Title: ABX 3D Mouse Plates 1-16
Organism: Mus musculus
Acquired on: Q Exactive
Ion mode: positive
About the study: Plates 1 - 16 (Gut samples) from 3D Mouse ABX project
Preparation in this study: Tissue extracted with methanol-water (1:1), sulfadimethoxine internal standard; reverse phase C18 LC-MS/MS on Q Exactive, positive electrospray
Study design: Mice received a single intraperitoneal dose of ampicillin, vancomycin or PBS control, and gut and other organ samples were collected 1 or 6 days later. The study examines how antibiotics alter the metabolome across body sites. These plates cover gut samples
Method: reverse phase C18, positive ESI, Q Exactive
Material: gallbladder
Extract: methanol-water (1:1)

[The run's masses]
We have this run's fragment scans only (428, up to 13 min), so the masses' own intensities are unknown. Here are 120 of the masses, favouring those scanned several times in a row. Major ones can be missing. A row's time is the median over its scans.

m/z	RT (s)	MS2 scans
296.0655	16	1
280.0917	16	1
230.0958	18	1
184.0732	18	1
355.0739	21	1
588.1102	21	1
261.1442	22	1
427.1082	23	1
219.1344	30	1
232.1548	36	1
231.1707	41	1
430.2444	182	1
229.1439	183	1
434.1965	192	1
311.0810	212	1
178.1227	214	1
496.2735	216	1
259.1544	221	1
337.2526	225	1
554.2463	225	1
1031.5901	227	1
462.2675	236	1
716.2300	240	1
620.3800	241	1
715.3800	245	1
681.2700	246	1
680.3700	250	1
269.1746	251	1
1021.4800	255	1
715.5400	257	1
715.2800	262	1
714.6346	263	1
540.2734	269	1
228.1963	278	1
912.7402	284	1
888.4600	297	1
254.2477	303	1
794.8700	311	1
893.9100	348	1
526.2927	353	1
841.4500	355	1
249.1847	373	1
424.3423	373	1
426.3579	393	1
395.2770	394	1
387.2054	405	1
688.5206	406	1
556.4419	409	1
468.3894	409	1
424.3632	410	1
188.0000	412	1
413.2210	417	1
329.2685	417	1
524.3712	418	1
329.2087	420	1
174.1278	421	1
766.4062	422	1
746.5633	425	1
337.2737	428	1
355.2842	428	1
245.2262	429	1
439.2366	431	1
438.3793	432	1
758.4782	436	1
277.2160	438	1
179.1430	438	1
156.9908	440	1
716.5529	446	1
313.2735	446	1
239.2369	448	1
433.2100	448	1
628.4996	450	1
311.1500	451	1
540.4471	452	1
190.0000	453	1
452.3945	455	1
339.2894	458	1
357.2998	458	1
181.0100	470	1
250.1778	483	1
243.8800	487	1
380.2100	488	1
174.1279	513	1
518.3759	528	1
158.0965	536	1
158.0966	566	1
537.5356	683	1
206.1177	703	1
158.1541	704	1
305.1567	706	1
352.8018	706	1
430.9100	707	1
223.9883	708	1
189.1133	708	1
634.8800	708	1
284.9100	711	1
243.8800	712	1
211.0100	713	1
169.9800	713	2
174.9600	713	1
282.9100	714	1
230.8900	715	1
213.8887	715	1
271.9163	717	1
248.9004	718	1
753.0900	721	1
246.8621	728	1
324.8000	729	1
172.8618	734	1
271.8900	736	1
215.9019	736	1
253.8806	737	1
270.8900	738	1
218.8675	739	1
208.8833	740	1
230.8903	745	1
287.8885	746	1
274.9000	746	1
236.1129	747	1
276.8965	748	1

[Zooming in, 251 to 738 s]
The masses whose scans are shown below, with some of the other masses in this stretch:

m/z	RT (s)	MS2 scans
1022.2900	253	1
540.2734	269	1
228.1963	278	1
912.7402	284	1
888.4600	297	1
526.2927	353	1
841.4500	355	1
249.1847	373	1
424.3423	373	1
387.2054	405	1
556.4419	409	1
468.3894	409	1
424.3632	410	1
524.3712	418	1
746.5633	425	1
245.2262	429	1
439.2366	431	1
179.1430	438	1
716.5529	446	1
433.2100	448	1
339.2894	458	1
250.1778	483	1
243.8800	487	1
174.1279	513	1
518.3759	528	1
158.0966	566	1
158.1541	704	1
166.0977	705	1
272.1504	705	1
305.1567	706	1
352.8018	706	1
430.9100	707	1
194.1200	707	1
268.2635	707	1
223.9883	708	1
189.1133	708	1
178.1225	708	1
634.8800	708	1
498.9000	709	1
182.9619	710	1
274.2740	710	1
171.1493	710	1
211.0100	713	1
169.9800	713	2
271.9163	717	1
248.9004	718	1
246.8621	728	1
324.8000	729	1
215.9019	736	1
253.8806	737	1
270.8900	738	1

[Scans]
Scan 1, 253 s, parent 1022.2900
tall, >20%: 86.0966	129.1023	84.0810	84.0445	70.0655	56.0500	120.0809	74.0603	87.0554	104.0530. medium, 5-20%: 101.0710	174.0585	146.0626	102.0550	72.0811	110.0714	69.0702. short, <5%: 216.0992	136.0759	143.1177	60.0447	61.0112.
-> Fragments with one fitting formula: 129.1023 C6H13N2O+, 120.0809 C8H10N+, 110.0714 C5H8N3+, 102.0550 C4H8NO2+, 101.0710 C4H9N2O+, 87.0554 C3H7N2O+, 86.0966 C5H12N+, 84.0810 C5H10N+, 84.0445 C4H6NO+, 74.0603 C3H8NO+, 72.0811 C4H10N+, 70.0655 C4H8N+, 69.0702 C5H9+, 56.0500 C3H6N+. Commonly read as 120.0809 (phenylalanine immonium), 86.0966 (leucine or isoleucine immonium), 84.0810 (lysine or pipecolate immonium), though other structures fit. No formula scored well. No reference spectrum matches.

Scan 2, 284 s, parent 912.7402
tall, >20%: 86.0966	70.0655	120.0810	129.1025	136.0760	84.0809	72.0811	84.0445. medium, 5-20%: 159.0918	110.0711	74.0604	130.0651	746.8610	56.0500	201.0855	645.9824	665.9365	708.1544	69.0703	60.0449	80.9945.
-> Fragments with one fitting formula: 159.0918 C10H11N2+, 136.0760 C8H10NO+, 130.0651 C9H8N+, 129.1025 C6H13N2O+, 120.0810 C8H10N+, 110.0711 C5H8N3+, 86.0966 C5H12N+, 84.0809 C5H10N+, 84.0445 C4H6NO+, 74.0604 C3H8NO+, 72.0811 C4H10N+, 70.0655 C4H8N+, 69.0703 C5H9+, 60.0449 C2H6NO+, 56.0500 C3H6N+. Commonly read as 136.0760 (tyrosine immonium), 120.0810 (phenylalanine immonium), 86.0966 (leucine or isoleucine immonium), though other structures fit. No formula scored well. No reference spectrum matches.

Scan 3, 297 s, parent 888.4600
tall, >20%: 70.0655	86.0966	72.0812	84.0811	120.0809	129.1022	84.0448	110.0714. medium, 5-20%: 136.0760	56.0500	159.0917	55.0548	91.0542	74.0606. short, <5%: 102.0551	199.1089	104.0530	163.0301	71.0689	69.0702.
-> Fragments with one fitting formula: 159.0917 C10H11N2+, 136.0760 C8H10NO+, 129.1022 C6H13N2O+, 120.0809 C8H10N+, 110.0714 C5H8N3+, 91.0542 C7H7+, 86.0966 C5H12N+, 84.0811 C5H10N+, 84.0448 C4H6NO+, 74.0606 C3H8NO+, 72.0812 C4H10N+, 70.0655 C4H8N+, 56.0500 C3H6N+, 55.0548 C4H7+. Commonly read as 136.0760 (tyrosine immonium), 120.0809 (phenylalanine immonium), 110.0714 (histidine immonium), though other structures fit. No formula scored well. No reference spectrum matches.

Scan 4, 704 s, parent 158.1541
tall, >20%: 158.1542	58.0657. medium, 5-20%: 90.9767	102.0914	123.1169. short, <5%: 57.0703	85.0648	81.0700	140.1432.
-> Likely 2,2,6,6-Tetramethyl-4-piperidinol, CC1(C)CC(O)CC(C)(C)N1 (C9H19NO, [M+H]+). Confidence 0.76.
Assigned peaks: m/z 57.0703 C4H9+; m/z 58.0657 C3H8N+; m/z 81.0700 C6H9+; m/z 85.0648 C5H9O+; m/z 102.0914 C5H12NO+; m/z 123.1169 C9H15+; m/z 140.1432 C9H18N+; m/z 158.1542 precursor
Candidates for C9H19NO [M+H]+, with the chance of each: 2,2,6,6-Tetramethyl-4-piperidinol, CC1(C)CC(O)CC(C)(C)N1: 0.76; something else: 0.24

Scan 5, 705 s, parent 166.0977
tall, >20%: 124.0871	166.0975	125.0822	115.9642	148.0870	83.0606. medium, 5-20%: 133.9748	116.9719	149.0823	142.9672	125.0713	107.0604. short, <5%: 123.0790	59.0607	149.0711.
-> Likely formula C8H11N3O ([M+H]+, ion C8H12N3O+). Confidence 0.85.
Assigned peaks: m/z 83.0606 C4H7N2+; m/z 107.0604 C6H7N2+; m/z 124.0871 C6H10N3+; m/z 125.0713 C6H9N2O+; m/z 148.0870 C8H10N3+; m/z 166.0975 precursor
Candidates for C8H11N3O [M+H]+, with the chance of each: N-(2,5-dimethylpyrimidin-4-yl)acetamide, CC(=O)Nc1nc(C)ncc1C (in silico): 0.09; CC(=O)Nc1cnc(C)nc1C (in silico): 0.04; CC(=O)Nc1nc(C)cnc1C (in silico): 0.04; something else: 0.83

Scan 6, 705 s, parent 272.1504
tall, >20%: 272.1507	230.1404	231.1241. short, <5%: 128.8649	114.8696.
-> Tentative composition C14H18N5O+. This scan alone may not settle the call. Confidence 0.71.
Assigned peaks: m/z 230.1404 C12H16N5+; m/z 231.1241 C12H15N4O+; m/z 272.1507 precursor

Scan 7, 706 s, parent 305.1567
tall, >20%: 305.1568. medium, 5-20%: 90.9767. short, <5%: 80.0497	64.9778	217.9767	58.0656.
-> Fragments with one fitting formula: 80.0497 C5H6N+, 58.0656 C3H8N+. No formula scored well. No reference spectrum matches.

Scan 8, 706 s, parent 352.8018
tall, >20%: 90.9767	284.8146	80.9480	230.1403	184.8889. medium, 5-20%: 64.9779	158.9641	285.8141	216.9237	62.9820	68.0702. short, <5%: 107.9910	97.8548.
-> Likely inorganic or metal-containing ion. Confidence 0.80.

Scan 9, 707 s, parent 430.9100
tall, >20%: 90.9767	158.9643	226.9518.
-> Likely salt cluster ion. Confidence 0.80.

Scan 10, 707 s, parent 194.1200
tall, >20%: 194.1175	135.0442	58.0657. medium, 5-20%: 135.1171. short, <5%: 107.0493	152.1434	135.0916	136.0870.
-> Likely formula C11H15NO2 ([M+H]+, ion C11H16NO2+). Confidence 0.86.
Assigned peaks: m/z 58.0657 C3H8N+; m/z 107.0493 C7H7O+; m/z 135.0442 C8H7O2+; m/z 135.1171 C10H15+; m/z 194.1175 precursor
Candidates for C11H15NO2 [M+H]+, with the chance of each: Butyl 4-aminobenzoate, CCCCOC(=O)c1ccc(N)cc1: 0.35; pentyl pyridine-4-carboxylate, CCCCCOC(=O)c1ccncc1: 0.04; something else: 0.61

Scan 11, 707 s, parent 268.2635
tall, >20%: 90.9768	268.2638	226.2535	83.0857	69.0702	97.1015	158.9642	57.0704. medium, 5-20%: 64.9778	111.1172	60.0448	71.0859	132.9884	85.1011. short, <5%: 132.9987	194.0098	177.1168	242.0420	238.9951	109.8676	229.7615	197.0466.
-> Tentative composition C17H34NO+. Confidence 0.80.
Assigned peaks: m/z 57.0704 C4H9+; m/z 60.0448 C2H6NO+; m/z 69.0702 C5H9+; m/z 71.0859 C5H11+; m/z 83.0857 C6H11+; m/z 85.1011 C6H13+; m/z 97.1015 C7H13+; m/z 111.1172 C8H15+; m/z 226.2535 C15H32N+; m/z 268.2638 precursor
Candidates for C17H33NO [M+H]+, with the chance of each: N-[(E)-pentadec-2-enyl]acetamide, CCCCCCCCCCCCC=CCNC(C)=O: 0.37; something else: 0.63

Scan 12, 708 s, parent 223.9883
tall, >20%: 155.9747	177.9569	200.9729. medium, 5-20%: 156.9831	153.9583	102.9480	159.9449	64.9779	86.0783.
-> Likely inorganic or metal-containing ion. Confidence 0.80.

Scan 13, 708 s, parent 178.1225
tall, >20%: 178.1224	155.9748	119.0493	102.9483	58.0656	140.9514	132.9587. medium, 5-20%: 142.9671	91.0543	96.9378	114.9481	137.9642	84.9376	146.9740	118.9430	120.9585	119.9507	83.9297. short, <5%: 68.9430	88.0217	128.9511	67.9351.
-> The ion is C11H16NO+. This scan alone may not settle the call.

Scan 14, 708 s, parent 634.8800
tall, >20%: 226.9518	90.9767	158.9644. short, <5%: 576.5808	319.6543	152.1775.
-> Likely salt cluster ion. Confidence 0.80.

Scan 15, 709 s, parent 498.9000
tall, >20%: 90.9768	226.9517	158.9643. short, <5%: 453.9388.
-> Likely salt cluster ion. Confidence 0.96.

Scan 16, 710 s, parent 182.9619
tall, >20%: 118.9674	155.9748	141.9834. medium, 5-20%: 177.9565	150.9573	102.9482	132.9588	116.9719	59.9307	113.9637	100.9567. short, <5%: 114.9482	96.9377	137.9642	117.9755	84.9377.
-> Likely inorganic or metal-containing ion. Confidence 0.80.

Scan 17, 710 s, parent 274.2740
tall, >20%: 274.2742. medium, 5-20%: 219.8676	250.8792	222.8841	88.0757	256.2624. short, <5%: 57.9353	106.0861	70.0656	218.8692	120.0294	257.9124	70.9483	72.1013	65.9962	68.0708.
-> The ion is C16H36NO2+.

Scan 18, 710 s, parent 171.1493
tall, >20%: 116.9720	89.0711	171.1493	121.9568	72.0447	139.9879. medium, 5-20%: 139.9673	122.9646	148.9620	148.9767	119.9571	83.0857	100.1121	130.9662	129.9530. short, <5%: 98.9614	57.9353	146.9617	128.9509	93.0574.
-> Likely formula C9H18N2O ([M+H]+, ion C9H19N2O+). Some main peaks are unassigned, so the spectrum may be mixed.

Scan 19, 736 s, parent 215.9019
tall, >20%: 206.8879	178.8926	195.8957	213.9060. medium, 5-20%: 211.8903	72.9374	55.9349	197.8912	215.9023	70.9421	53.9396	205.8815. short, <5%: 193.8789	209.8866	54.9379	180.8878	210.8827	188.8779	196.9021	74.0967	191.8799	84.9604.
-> Likely inorganic or metal-containing ion. Confidence 0.65.

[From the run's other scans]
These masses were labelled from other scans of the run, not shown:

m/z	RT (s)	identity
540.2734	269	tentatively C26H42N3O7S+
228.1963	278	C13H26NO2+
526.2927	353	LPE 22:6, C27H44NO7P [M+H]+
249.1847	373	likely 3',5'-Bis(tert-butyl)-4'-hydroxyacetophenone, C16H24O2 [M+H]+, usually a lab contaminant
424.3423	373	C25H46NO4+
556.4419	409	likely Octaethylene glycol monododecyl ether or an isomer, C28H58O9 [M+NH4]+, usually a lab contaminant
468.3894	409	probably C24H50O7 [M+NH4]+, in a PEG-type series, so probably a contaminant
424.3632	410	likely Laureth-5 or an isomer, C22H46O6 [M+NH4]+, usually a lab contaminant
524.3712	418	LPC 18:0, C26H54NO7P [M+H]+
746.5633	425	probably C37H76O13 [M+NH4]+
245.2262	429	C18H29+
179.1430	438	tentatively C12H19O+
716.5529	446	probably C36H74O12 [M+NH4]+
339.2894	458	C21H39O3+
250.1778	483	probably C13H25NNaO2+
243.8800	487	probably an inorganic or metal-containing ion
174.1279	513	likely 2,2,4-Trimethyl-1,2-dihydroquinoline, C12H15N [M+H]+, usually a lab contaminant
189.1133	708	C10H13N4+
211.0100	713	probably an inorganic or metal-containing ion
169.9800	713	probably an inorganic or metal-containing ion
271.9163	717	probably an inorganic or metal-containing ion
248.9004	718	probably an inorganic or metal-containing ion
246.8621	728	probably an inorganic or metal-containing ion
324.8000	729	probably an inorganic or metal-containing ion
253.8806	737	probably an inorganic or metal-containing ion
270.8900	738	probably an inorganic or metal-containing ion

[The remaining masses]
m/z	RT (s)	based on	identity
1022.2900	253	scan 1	unknown
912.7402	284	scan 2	unknown
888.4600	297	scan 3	unknown
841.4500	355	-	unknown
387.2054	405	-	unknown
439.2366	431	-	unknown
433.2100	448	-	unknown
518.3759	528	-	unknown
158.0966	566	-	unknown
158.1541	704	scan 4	likely 2,2,6,6-Tetramethyl-4-piperidinol, C9H19NO [M+H]+, usually a lab contaminant
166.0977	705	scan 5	probably C8H11N3O [M+H]+
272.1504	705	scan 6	tentatively C14H18N5O+
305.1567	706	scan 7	unknown
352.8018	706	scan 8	probably an inorganic or metal-containing ion
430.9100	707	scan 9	probably a salt cluster ion
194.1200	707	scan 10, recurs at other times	probably C11H15NO2 [M+H]+ (perhaps background, or a peak's tail)
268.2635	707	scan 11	tentatively C17H34NO+
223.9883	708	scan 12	probably an inorganic or metal-containing ion
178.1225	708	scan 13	probably C11H16NO+
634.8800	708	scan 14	probably a salt cluster ion
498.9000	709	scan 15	probably a salt cluster ion
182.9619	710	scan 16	probably an inorganic or metal-containing ion
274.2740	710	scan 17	probably C16H36NO2+
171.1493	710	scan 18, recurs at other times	probably C9H18N2O [M+H]+ (the spectrum may be mixed) (perhaps background, or a peak's tail)
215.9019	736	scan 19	probably an inorganic or metal-containing ion